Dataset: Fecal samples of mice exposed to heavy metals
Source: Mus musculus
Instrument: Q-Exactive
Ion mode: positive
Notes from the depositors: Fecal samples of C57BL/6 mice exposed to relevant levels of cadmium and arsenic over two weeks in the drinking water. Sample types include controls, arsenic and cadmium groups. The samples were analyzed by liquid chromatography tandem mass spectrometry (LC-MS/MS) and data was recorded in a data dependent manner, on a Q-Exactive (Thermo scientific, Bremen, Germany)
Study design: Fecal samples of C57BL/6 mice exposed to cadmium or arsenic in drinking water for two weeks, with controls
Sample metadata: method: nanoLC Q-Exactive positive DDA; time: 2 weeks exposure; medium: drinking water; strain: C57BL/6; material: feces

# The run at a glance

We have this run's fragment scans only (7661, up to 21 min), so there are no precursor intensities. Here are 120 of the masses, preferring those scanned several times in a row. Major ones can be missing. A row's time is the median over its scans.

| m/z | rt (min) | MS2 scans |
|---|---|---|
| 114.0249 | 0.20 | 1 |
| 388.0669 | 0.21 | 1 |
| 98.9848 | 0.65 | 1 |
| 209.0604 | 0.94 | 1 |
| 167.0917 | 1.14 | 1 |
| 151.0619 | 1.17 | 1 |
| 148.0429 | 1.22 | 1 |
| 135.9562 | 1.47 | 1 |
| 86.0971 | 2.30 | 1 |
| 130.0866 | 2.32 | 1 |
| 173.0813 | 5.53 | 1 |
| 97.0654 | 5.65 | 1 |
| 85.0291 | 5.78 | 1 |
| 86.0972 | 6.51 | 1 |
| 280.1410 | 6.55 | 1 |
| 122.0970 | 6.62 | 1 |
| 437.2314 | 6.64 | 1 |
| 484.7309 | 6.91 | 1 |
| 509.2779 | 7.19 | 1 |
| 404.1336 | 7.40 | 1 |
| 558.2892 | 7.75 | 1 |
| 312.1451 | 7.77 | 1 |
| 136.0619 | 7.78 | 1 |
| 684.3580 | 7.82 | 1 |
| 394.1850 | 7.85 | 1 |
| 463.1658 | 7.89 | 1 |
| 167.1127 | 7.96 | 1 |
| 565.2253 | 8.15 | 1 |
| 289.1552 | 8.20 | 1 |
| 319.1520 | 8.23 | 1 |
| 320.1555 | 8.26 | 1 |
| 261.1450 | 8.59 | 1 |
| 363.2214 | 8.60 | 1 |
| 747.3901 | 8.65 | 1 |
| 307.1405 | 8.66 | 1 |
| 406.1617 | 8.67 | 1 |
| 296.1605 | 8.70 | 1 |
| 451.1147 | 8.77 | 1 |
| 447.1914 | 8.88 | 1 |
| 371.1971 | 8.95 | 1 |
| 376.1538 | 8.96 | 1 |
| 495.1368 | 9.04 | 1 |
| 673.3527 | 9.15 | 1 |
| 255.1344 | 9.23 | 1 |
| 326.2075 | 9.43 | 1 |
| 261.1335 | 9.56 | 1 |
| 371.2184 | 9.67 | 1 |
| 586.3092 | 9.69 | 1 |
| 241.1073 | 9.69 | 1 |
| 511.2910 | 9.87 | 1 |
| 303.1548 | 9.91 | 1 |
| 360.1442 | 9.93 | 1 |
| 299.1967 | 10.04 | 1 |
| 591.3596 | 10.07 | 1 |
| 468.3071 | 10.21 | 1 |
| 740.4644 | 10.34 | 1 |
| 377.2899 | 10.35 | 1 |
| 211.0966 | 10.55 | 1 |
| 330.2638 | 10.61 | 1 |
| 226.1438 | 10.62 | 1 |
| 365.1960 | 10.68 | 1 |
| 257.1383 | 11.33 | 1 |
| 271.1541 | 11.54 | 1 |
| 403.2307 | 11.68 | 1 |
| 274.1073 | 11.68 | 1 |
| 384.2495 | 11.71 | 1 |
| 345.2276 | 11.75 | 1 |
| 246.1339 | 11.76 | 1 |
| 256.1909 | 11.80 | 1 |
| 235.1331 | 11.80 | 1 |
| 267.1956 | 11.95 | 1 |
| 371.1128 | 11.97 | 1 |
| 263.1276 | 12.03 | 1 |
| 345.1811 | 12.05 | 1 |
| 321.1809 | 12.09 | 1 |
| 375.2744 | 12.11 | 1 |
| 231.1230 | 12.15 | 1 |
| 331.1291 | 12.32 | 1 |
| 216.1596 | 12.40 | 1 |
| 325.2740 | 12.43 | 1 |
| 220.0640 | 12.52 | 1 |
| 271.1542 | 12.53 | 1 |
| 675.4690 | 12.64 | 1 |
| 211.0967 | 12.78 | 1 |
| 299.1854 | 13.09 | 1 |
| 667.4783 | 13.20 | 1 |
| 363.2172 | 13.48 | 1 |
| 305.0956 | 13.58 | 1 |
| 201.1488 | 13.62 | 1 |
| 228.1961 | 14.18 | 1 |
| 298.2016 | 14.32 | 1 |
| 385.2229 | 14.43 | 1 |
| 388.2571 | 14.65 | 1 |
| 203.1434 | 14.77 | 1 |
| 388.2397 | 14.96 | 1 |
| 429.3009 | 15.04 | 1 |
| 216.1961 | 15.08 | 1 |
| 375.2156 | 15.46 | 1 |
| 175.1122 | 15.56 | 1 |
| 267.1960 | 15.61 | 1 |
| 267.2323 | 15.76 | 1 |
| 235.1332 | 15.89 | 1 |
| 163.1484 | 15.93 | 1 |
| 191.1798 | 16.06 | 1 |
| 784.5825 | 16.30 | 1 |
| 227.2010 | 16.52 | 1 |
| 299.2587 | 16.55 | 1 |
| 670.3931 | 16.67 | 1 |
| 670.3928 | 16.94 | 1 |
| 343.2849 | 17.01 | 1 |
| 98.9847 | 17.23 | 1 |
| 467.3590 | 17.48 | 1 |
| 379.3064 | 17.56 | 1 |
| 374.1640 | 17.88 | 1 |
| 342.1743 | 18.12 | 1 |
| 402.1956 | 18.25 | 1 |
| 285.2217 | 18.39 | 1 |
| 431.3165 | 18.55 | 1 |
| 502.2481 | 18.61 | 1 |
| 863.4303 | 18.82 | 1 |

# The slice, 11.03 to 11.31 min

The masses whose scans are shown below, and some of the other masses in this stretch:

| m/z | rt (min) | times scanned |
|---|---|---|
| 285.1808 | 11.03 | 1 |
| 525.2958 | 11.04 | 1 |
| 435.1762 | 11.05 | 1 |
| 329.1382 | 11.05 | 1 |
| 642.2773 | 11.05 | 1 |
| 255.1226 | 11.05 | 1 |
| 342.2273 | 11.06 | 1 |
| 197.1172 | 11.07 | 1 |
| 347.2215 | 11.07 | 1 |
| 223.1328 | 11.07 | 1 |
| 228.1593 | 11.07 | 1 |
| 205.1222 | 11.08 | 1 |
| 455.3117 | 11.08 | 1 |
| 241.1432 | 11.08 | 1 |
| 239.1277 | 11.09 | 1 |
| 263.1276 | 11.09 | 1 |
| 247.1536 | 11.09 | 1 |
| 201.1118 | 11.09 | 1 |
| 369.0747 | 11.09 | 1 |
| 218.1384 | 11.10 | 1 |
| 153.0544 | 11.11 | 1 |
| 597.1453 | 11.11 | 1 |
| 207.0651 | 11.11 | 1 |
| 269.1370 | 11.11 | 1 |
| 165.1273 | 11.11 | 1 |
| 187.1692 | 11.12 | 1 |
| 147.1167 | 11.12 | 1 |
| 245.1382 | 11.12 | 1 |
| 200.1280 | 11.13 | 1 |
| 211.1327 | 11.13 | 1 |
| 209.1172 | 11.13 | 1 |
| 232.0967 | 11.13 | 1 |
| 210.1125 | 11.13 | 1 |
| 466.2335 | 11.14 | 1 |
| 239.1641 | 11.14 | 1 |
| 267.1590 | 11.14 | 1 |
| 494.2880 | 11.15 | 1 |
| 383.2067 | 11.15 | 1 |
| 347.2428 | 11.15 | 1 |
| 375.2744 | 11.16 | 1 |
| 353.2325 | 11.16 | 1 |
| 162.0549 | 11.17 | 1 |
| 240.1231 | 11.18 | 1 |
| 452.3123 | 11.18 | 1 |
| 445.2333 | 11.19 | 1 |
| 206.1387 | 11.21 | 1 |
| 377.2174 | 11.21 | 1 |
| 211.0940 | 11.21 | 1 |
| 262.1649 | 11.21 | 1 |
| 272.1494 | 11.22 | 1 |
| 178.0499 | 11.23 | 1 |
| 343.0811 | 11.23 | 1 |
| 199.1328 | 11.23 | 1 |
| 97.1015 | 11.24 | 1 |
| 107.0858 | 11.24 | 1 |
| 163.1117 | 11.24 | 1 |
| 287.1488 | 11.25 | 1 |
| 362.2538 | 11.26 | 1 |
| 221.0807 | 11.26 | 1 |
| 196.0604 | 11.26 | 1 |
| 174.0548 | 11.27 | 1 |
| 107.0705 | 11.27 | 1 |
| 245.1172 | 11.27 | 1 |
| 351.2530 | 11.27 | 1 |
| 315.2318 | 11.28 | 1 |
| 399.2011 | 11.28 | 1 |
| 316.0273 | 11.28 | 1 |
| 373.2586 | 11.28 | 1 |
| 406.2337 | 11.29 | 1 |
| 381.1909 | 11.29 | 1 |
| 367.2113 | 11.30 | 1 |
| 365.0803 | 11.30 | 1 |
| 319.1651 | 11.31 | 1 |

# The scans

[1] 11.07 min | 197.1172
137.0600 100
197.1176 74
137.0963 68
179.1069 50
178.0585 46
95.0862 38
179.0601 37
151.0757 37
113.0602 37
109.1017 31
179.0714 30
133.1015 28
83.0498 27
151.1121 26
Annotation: Composition C11H17O3+; not identified further. Confidence 1.00.
Peak assignments: 83.0498: C5H7O+ | 95.0862: C7H11+ | 109.1017: C8H13+ (C3H4O3 lost) | 113.0602: C6H9O2+ (C5H8O lost) | 133.1015: C10H13+ (CH2O2 + H2O lost) | 137.0600: C8H9O2+ (C3H8O lost) | 137.0963: C9H13O+ (C2H4O2 lost) | 151.0757: C9H11O2+ (C2H6O lost) | 151.1121: C10H15O+ (CH2O2 lost) | 179.1069: C11H15O2+ (H2O lost) | 197.1176: precursor

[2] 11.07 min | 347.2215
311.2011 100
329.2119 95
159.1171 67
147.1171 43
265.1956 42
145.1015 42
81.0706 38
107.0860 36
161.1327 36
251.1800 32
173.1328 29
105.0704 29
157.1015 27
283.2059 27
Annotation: Level 3: related to the [M+H]+ ion of Digitoxigenin, CC12CCC(O)CC1CCC1C2CCC2(C)C(C3=CC(=O)OC3)CCC12O, with -C2H4 (-28.0313 Da). Likely C21H30O4, observed as [M+H]+. Treat the relationship as a lead only.
Peak assignments: 81.0706: C6H9+ | 105.0704: C8H9+ | 107.0860: C8H11+ | 145.1015: C11H13+ | 147.1171: C11H15+ | 157.1015: C12H13+ | 159.1171: C12H15+ | 161.1327: C12H17+ | 173.1328: C13H17+ | 251.1800: C19H23+ | 265.1956: C20H25+ | 311.2011: C21H27O2+ (2 H2O lost) | 329.2119: C21H29O3+ (H2O lost)

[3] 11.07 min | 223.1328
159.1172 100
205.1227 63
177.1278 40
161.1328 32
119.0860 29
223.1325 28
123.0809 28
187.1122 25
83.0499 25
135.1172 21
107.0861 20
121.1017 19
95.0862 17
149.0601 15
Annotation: Composition C13H19O3+; not identified further. Confidence 1.00.
Peak assignments: 83.0499: C5H7O+ | 95.0862: C7H11+ | 107.0861: C8H11+ | 119.0860: C9H11+ | 121.1017: C9H13+ | 123.0809: C8H11O+ | 135.1172: C10H15+ (C3H4O3 lost) | 149.0601: C9H9O2+ (C4H10O lost) | 159.1172: C12H15+ (CH2O2 + H2O lost) | 161.1328: C12H17+ (CH2O3 lost) | 177.1278: C12H17O+ (CH2O2 lost) | 187.1122: C13H15O+ (2 H2O lost) | 205.1227: C13H17O2+ (H2O lost) | 223.1325: precursor

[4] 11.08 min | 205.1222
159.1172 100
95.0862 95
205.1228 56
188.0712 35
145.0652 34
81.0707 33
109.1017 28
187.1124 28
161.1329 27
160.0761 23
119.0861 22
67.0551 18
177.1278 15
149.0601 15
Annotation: Composition C13H17O2+; not identified further. Confidence 0.99.
Peak assignments: 67.0551: C5H7+ | 81.0707: C6H9+ | 95.0862: C7H11+ | 109.1017: C8H13+ (C5H4O2 lost) | 119.0861: C9H11+ (C4H6O2 lost) | 145.0652: C10H9O+ (C3H8O lost) | 149.0601: C9H9O2+ (C4H8 lost) | 159.1172: C12H15+ (CH2O2 lost) | 161.1329: C12H17+ (CO2 lost) | 177.1278: C12H17O+ (CO lost) | 187.1124: C13H15O+ (H2O lost) | 205.1228: precursor

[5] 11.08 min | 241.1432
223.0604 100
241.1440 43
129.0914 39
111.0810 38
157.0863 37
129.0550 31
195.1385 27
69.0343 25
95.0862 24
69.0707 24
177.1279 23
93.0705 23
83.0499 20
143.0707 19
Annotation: Ion C13H21O4+, likely [M+H]+ of C13H20O4; structure open. Confidence 0.87.
Peak assignments: 69.0343: C4H5O+ | 69.0707: C5H9+ | 83.0499: C5H7O+ | 93.0705: C7H9+ | 95.0862: C7H11+ | 111.0810: C7H11O+ | 129.0550: C6H9O3+ | 129.0914: C7H13O2+ | 143.0707: C7H11O3+ (C6H10O lost) | 157.0863: C8H13O3+ (C5H8O lost) | 177.1279: C12H17O+ (CH2O2 + H2O lost) | 195.1385: C12H19O2+ (CH2O2 lost) | 241.1440: precursor

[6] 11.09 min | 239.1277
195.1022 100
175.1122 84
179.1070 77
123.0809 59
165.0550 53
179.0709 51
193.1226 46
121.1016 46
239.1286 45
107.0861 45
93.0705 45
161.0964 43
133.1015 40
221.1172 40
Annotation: Precursor loses CH2O2 to 193.1226, C2H4O2 to 179.1070, CH2O2 + H2O to 175.1122, C5H8O4 to 107.0861. Small ions: 133.1015 C10H13+, 121.1016 C9H13+, 107.0861 C8H11+, 93.0705 C7H9+. Formula: undetermined. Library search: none.

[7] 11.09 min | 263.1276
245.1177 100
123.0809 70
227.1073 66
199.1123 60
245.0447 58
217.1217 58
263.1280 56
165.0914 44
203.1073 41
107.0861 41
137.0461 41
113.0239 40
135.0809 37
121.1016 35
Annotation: Composition C15H19O4+; not identified further. Confidence 0.99.
Peak assignments: 107.0861: C8H11+ | 113.0239: C5H5O3+ | 121.1016: C9H13+ | 123.0809: C8H11O+ | 135.0809: C9H11O+ | 165.0914: C10H13O2+ (C5H6O2 lost) | 199.1123: C14H15O+ (CH2O2 + H2O lost) | 203.1073: C13H15O2+ (C2H4O2 lost) | 227.1073: C15H15O2+ (2 H2O lost) | 245.1177: C15H17O3+ (H2O lost) | 263.1280: precursor

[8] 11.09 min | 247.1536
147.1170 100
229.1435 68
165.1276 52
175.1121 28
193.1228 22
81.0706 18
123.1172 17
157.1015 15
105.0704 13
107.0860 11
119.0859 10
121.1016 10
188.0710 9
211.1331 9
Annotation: Ion C12H23O5+, likely [M+H]+ of C12H22O5; structure open. Confidence 0.99.
Possible structures for C12H22O5 [M+H]+ (probability): 3-hydroxydodecanedioic acid, O=C(O)CCCCCCCCC(O)CC(=O)O 0.43 | 6-hydroxydodecanedioic acid, O=C(O)CCCCCC(O)CCCCC(=O)O 0.08 | 5-hydroxydodecanedioic acid, O=C(O)CCCCCCC(O)CCCC(=O)O 0.05 | not listed 0.44
Peak assignments: 81.0706: C6H9+ | 105.0704: C8H9+ | 107.0860: C8H11+ | 119.0859: C9H11+ | 121.1016: C9H13+ | 123.1172: C9H15+ | 147.1170: C11H15+ | 157.1015: C12H13+ | 165.1276: C11H17O+ | 175.1121: C12H15O+ | 193.1228: C12H17O2+ (3 H2O lost) | 211.1331: C12H19O3+ (2 H2O lost) | 229.1435: C12H21O4+ (H2O lost)

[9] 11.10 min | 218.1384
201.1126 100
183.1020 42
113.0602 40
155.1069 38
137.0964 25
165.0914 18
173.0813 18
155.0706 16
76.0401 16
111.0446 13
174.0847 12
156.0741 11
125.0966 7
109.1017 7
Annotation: Composition C10H20NO4+; not identified further. Confidence 1.00.
Peak assignments: 109.1017: C8H13+ | 111.0446: C6H7O2+ | 113.0602: C6H9O2+ | 125.0966: C8H13O+ (C2H7NO3 lost) | 137.0964: C9H13O+ | 155.0706: C8H11O3+ | 155.1069: C9H15O2+ (CH5NO2 lost) | 165.0914: C10H13O2+ (2 H2O + NH3 lost) | 173.0813: C8H13O4+ (C2H7N lost) | 183.1020: C10H15O3+ (H2O + NH3 lost) | 201.1126: C10H17O4+ (NH3 lost)

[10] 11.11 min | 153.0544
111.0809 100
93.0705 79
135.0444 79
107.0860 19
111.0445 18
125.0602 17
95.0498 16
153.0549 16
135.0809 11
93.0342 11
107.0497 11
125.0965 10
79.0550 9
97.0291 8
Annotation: Composition C8H9O3+; not identified further. Confidence 1.00.
Peak assignments: 79.0550: C6H7+ (C2H2O3 lost) | 93.0342: C6H5O+ (C2H4O2 lost) | 95.0498: C6H7O+ (C2H2O2 lost) | 97.0291: C5H5O2+ (C3H4O lost) | 107.0497: C7H7O+ (CH2O2 lost) | 111.0445: C6H7O2+ (C2H2O lost) | 125.0602: C7H9O2+ (CO lost) | 135.0444: C8H7O2+ (H2O lost) | 153.0549: precursor

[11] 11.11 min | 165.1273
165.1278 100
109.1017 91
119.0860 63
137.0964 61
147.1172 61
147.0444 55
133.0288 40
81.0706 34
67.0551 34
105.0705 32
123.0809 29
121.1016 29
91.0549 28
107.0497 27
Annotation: Level 4: C11H17O+.
Peak assignments: 67.0551: C5H7+ (C6H10O lost) | 81.0706: C6H9+ (C5H8O lost) | 91.0549: C7H7+ (C4H10O lost) | 105.0705: C8H9+ (C3H8O lost) | 107.0497: C7H7O+ (C4H10 lost) | 109.1017: C8H13+ (C3H4O lost) | 119.0860: C9H11+ (C2H6O lost) | 121.1016: C9H13+ (C2H4O lost) | 123.0809: C8H11O+ (C3H6 lost) | 137.0964: C9H13O+ (C2H4 lost) | 147.1172: C11H15+ (H2O lost) | 165.1278: precursor

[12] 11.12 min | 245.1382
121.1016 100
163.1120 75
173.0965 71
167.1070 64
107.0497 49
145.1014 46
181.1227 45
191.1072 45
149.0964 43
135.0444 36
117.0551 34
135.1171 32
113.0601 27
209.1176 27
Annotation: Ion C12H21O5+, likely [M+H]+ of C12H20O5; structure open. Confidence 0.85.
Peak assignments: 107.0497: C7H7O+ | 113.0601: C6H9O2+ | 117.0551: C5H9O3+ | 121.1016: C9H13+ | 135.1171: C10H15+ | 145.1014: C11H13+ | 149.0964: C10H13O+ | 163.1120: C11H15O+ | 167.1070: C10H15O2+ (C2H6O3 lost) | 173.0965: C12H13O+ | 181.1227: C11H17O2+ (CH2O2 + H2O lost) | 191.1072: C12H15O2+ (3 H2O lost) | 209.1176: C12H17O3+ (2 H2O lost)

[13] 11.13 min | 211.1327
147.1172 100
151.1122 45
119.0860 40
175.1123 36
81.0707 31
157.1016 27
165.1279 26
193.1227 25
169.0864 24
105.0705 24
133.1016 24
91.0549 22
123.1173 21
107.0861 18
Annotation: Composition C12H19O3+; not identified further. May be an in-source fragment. Confidence 1.00.
Peak assignments: 81.0707: C6H9+ | 91.0549: C7H7+ | 105.0705: C8H9+ | 107.0861: C8H11+ | 119.0860: C9H11+ (C3H8O3 lost) | 123.1173: C9H15+ (C3H4O3 lost) | 133.1016: C10H13+ (C2H6O3 lost) | 147.1172: C11H15+ (CH2O2 + H2O lost) | 151.1122: C10H15O+ (C2H4O2 lost) | 157.1016: C12H13+ (3 H2O lost) | 165.1279: C11H17O+ (CH2O2 lost) | 169.0864: C9H13O3+ (C3H6 lost) | 175.1123: C12H15O+ (2 H2O lost) | 193.1227: C12H17O2+ (H2O lost)

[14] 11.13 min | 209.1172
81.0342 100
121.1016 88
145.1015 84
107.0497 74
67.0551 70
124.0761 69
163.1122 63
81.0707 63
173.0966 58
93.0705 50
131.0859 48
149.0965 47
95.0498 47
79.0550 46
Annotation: Composition C12H17O3+; not identified further. Confidence 1.00.
Peak assignments: 67.0551: C5H7+ | 79.0550: C6H7+ | 81.0342: C5H5O+ | 81.0707: C6H9+ | 93.0705: C7H9+ | 95.0498: C6H7O+ | 107.0497: C7H7O+ | 121.1016: C9H13+ (C3H4O3 lost) | 131.0859: C10H11+ (C2H6O3 lost) | 145.1015: C11H13+ (CH2O2 + H2O lost) | 149.0965: C10H13O+ (C2H4O2 lost) | 163.1122: C11H15O+ (CH2O2 lost) | 173.0966: C12H13O+ (2 H2O lost)

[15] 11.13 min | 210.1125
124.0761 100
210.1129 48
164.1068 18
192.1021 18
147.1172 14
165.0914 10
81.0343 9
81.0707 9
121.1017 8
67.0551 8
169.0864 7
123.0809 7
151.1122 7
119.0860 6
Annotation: Composition C11H16NO3+; not identified further. Confidence 1.00.
Peak assignments: 67.0551: C5H7+ | 81.0343: C5H5O+ | 81.0707: C6H9+ | 119.0860: C9H11+ (C2H5NO3 lost) | 121.1017: C9H13+ (C2H3NO3 lost) | 123.0809: C8H11O+ (C3H5NO2 lost) | 124.0761: C7H10NO+ (C4H6O2 lost) | 151.1122: C10H15O+ (CHNO2 lost) | 164.1068: C10H14NO+ (CH2O2 lost) | 165.0914: C10H13O2+ (CH3NO lost) | 169.0864: C9H13O3+ (C2H3N lost) | 192.1021: C11H14NO2+ (H2O lost) | 210.1129: precursor

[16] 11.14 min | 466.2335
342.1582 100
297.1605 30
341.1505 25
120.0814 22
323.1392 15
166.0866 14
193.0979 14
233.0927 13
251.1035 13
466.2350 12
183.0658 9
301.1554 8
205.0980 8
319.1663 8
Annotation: Candidate ion formulas, none certain: C26H32N3O5+ 0.53. The first would be C26H31N3O5 as [M+H]+. Assuming C26H32N3O5+: fragment formulas: 341.1505 C19H21N2O4+, 323.1392 C19H19N2O3+, 319.1663 C17H23N2O4+, 301.1554 C17H21N2O3+, 297.1605 C18H21N2O2+, 251.1035 C12H15N2O4+, 233.0927 C12H13N2O3+, 205.0980 C11H13N2O2+, 193.0979 C10H13N2O2+, 183.0658 C9H11O4+, 166.0866 C9H12NO2+, 120.0814 C8H10N+. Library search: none.

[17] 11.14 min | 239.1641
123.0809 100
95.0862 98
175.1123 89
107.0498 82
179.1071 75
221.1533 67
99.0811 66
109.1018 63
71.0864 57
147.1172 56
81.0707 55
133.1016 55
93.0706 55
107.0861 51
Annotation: Composition C14H23O3+; not identified further. Confidence 0.99.
Peak assignments: 71.0864: C5H11+ | 81.0707: C6H9+ | 93.0706: C7H9+ | 95.0862: C7H11+ | 99.0811: C6H11O+ | 107.0498: C7H7O+ | 107.0861: C8H11+ | 109.1018: C8H13+ | 123.0809: C8H11O+ | 133.1016: C10H13+ | 147.1172: C11H15+ (C3H8O3 lost) | 175.1123: C12H15O+ | 179.1071: C11H15O2+ (C3H8O lost)

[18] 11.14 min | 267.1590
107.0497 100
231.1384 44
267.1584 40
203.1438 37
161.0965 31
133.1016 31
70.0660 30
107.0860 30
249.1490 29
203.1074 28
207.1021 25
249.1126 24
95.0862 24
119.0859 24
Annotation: Precursor loses H2O to 249.1490, 2 H2O to 231.1384, CH2O2 + H2O to 203.1438. Small ions: 133.1016 C10H13+, 119.0859 C9H11+, 107.0860 C8H11+, 107.0497 C7H7O+, 95.0862 C7H11+, 70.0660 C4H8N+. Formula: undetermined. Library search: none.

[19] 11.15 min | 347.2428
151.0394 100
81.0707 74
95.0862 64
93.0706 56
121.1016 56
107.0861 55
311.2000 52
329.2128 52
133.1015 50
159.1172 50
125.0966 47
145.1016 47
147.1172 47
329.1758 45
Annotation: Ion C18H35O6+, likely [M+H]+ of C18H34O6; structure open. Confidence 0.93.
Peak assignments: 81.0707: C6H9+ | 93.0706: C7H9+ | 95.0862: C7H11+ | 107.0861: C8H11+ | 121.1016: C9H13+ | 125.0966: C8H13O+ | 133.1015: C10H13+ | 145.1016: C11H13+ | 147.1172: C11H15+ | 151.0394: C8H7O3+ | 159.1172: C12H15+

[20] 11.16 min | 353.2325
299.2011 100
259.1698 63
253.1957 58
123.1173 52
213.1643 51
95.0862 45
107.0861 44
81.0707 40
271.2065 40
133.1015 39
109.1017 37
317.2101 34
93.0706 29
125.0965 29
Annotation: Ion C20H33O5+, likely [M+H]+ of C20H32O5; structure open. Confidence 0.94.
Peak assignments: 81.0707: C6H9+ | 93.0706: C7H9+ | 95.0862: C7H11+ | 107.0861: C8H11+ | 109.1017: C8H13+ | 123.1173: C9H15+ | 125.0965: C8H13O+ | 133.1015: C10H13+ | 253.1957: C19H25+ | 259.1698: C17H23O2+ | 271.2065: C19H27O+ | 299.2011: C20H27O2+ (3 H2O lost)

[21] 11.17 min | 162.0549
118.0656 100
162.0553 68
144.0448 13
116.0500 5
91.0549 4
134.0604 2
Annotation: Level 2: Indole-3-carboxylic acid | C9H7NO2 | [M+H]+ | O=C(O)c1c[nH]c2ccccc12. Belongs to Indoles and derivatives.
Peak assignments: 91.0549: C7H7+ (C2HNO2 lost) | 116.0500: C8H6N+ (CH2O2 lost) | 118.0656: C8H8N+ (CO2 lost) | 134.0604: C8H8NO+ (CO lost) | 144.0448: C9H6NO+ (H2O lost) | 162.0553: precursor

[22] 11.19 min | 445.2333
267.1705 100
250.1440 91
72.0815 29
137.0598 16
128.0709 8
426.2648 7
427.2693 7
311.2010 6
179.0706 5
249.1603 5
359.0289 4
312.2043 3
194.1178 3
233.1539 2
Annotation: Tentatively JBIR-94, COc1cc(CCC(=O)NCCCCNC(=O)CCc2ccc(O)c(OC)c2)ccc1O (C24H32N2O6, [M+H]+). Confidence 0.68. Likely class: Phenols.
Possible structures for C24H32N2O6 [M+H]+ (probability): JBIR-94, COc1cc(CCC(=O)NCCCCNC(=O)CCc2ccc(O)c(OC)c2)ccc1O 0.68 | not listed 0.32
Peak assignments: 72.0815: C4H10N+ | 128.0709: C6H10NO2+ | 137.0598: C8H9O2+ | 179.0706: C10H11O3+ | 249.1603: C14H21N2O2+ | 250.1440: C14H20NO3+ | 267.1705: C14H23N2O3+ | 311.2010: C21H27O2+

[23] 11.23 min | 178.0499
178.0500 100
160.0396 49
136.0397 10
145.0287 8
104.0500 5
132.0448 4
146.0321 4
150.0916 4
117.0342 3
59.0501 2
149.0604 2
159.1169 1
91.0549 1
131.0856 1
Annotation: Ion C9H8NO3+, likely [M+H]+ of C9H7NO3; structure open. Confidence 0.86.
Peak assignments: 104.0500: C7H6N+ (C2H2O3 lost) | 117.0342: C8H5O+ (CH3NO2 lost) | 132.0448: C8H6NO+ (CH2O2 lost) | 136.0397: C7H6NO2+ (C2H2O lost) | 160.0396: C9H6NO2+ (H2O lost) | 178.0500: precursor

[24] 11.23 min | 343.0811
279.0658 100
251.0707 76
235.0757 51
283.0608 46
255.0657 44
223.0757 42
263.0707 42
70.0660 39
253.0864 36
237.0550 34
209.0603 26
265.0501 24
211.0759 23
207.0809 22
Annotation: Precursor loses C2H4O2 to 283.0608, CH2O2 + H2O to 279.0658. Small ions: 70.0660 C4H8N+. Candidate ion formulas, none certain: C13H16ClN4O5+ 0.19. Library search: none.

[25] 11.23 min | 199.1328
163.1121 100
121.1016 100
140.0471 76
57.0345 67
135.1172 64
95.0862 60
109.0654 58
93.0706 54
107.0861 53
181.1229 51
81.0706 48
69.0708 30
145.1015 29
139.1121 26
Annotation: Ion C11H19O3+, likely [M+H]+ of C11H18O3; structure open. Confidence 0.75.
Peak assignments: 57.0345: C3H5O+ | 69.0708: C5H9+ | 81.0706: C6H9+ | 93.0706: C7H9+ | 95.0862: C7H11+ | 107.0861: C8H11+ (C3H8O3 lost) | 109.0654: C7H9O+ (C4H10O2 lost) | 121.1016: C9H13+ (C2H6O3 lost) | 135.1172: C10H15+ (CH2O2 + H2O lost) | 139.1121: C9H15O+ (C2H4O2 lost) | 145.1015: C11H13+ (3 H2O lost) | 163.1121: C11H15O+ (2 H2O lost) | 181.1229: C11H17O2+ (H2O lost)

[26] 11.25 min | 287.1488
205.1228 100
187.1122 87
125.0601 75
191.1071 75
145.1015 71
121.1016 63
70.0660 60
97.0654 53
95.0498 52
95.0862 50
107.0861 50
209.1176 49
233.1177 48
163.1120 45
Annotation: Precursor loses 3 H2O to 233.1177, C6H12O6 to 107.0861. Small ions: 121.1016 C9H13+, 107.0861 C8H11+, 97.0654 C6H9O+, 95.0862 C7H11+, 95.0498 C6H7O+, 70.0660 C4H8N+. Formula: undetermined. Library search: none.

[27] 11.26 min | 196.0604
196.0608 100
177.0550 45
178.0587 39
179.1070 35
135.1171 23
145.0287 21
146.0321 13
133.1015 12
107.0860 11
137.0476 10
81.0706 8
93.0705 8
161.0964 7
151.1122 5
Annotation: Tentative composition C9H10NO4+. This ion alone may not settle the call. Much of the strong signal is not assigned to this ion.

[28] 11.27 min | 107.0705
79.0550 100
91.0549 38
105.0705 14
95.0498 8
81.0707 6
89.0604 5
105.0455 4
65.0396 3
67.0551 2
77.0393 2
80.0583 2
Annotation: Composition C4H11O3+; not identified further. This scan alone may not settle the call. Much of the strong signal is not assigned to this ion.

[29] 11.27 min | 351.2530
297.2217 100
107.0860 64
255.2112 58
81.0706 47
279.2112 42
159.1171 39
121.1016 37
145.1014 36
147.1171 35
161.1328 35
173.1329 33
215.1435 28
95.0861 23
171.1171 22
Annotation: Ion C21H35O4+, likely [M+H]+ of C21H34O4; structure open. Confidence 0.86.
Peak assignments: 81.0706: C6H9+ | 95.0861: C7H11+ | 107.0860: C8H11+ | 121.1016: C9H13+ | 145.1014: C11H13+ | 147.1171: C11H15+ | 159.1171: C12H15+ | 161.1328: C12H17+ | 171.1171: C13H15+ | 173.1329: C13H17+ | 255.2112: C19H27+ | 279.2112: C21H27+ | 297.2217: C21H29O+ (3 H2O lost)

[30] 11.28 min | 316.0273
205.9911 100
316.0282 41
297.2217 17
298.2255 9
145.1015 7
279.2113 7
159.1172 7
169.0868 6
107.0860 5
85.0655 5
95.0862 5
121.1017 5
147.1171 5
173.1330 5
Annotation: Small ions: 107.0860 C8H11+, 95.0862 C7H11+, 85.0655 C5H9O+. Formula: undetermined. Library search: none.

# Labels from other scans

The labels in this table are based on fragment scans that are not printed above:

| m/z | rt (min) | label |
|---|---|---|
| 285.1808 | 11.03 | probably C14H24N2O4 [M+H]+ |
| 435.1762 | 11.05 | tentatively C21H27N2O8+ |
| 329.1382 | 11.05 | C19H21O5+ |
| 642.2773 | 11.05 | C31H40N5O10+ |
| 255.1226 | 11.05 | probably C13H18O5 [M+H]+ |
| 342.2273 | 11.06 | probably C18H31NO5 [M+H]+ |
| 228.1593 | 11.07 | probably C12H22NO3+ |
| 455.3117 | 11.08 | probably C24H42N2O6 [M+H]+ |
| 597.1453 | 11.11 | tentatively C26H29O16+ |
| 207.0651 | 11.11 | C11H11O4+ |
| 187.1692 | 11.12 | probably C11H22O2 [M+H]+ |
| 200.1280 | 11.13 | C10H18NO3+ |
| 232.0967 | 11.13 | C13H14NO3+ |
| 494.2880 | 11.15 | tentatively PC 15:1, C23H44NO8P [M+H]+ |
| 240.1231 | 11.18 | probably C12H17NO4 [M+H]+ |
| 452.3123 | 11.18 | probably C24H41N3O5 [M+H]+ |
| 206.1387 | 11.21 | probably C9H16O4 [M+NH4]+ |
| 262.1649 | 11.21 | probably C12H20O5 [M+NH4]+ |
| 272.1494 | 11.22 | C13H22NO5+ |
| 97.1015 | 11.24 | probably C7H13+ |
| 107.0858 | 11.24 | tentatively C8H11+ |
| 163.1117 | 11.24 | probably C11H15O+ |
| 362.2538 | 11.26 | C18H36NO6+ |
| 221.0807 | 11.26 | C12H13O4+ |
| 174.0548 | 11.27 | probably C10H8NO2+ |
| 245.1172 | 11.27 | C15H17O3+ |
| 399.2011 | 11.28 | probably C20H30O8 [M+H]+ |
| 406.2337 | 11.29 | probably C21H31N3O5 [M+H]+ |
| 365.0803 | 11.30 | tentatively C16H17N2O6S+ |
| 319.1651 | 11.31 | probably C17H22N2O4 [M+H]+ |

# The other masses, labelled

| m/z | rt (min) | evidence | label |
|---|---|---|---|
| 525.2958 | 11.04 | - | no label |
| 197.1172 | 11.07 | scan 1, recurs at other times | C11H17O3+ (perhaps background, or a peak's tail) |
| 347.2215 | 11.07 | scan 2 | probably C21H30O4 [M+H]+ |
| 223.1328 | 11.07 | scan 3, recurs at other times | C13H19O3+ (perhaps background, or a peak's tail) |
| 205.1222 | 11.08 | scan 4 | C13H17O2+ |
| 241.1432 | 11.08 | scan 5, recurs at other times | probably C13H20O4 [M+H]+ (perhaps background, or a peak's tail) |
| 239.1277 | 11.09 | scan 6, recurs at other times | no label (perhaps background, or a peak's tail) |
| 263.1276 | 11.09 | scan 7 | C15H19O4+ |
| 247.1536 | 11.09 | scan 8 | probably C12H22O5 [M+H]+ |
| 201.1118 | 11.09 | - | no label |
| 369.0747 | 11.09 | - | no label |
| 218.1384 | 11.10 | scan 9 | C10H20NO4+ |
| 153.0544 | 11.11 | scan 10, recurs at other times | C8H9O3+ (perhaps background, or a peak's tail) |
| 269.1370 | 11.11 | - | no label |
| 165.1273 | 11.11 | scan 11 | C11H17O+ |
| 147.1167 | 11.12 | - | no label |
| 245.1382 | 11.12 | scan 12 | probably C12H20O5 [M+H]+ |
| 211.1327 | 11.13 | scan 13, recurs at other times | C12H19O3+ (perhaps background, or a peak's tail) |
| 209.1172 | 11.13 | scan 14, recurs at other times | C12H17O3+ (perhaps background, or a peak's tail) |
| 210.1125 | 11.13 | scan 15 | C11H16NO3+ |
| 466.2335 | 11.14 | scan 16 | no label |
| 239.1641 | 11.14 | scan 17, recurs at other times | C14H23O3+ (perhaps background, or a peak's tail) |
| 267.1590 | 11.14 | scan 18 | no label |
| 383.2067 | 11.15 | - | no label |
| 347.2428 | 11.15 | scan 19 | probably C18H34O6 [M+H]+ |
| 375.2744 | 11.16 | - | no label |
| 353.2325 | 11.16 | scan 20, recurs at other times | probably C20H32O5 [M+H]+ (perhaps background, or a peak's tail) |
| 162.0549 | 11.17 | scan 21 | putatively Indole-3-carboxylic acid, C9H7NO2 [M+H]+ |
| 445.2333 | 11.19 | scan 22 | tentatively JBIR-94, C24H32N2O6 [M+H]+ |
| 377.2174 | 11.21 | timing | probably [2M+H]+ of the molecule that gives 206.1387 (C9H16O4) |
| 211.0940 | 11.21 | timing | probably [M+Na]+ of the molecule that gives 206.1387 (C9H16O4) |
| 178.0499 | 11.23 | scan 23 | probably C9H7NO3 [M+H]+ |
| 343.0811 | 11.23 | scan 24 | no label |
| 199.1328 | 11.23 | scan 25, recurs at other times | probably C11H18O3 [M+H]+ (perhaps background, or a peak's tail) |
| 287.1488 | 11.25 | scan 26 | no label |
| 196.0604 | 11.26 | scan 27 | tentatively C9H10NO4+ (the spectrum may be mixed) |
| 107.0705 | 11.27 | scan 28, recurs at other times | probably C4H11O3+ (the spectrum may be mixed) (perhaps background, or a peak's tail) |
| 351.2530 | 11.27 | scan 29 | probably C21H34O4 [M+H]+ |
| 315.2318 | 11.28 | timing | probably [M+H-2H2O]+ of the molecule that gives 351.2530 (C21H34O4) |
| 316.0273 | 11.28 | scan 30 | no label |
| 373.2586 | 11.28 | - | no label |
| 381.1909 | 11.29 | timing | probably [M+H-H2O]+ of the molecule that gives 399.2011 (C20H30O8) |
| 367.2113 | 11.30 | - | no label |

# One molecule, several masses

- At 11.21 min, 3 masses probably come from one molecule, C9H16O4: 206.1387 [M+NH4]+, 211.0940 [M+Na]+ and 377.2174 [2M+H]+.
- At 11.27 min, 2 masses probably come from one molecule, C21H34O4: 351.2530 [M+H]+ and 315.2318 [M+H-2H2O]+.
- At 11.28 min, 2 masses probably come from one molecule, C20H30O8: 399.2011 [M+H]+ and 381.1909 [M+H-H2O]+.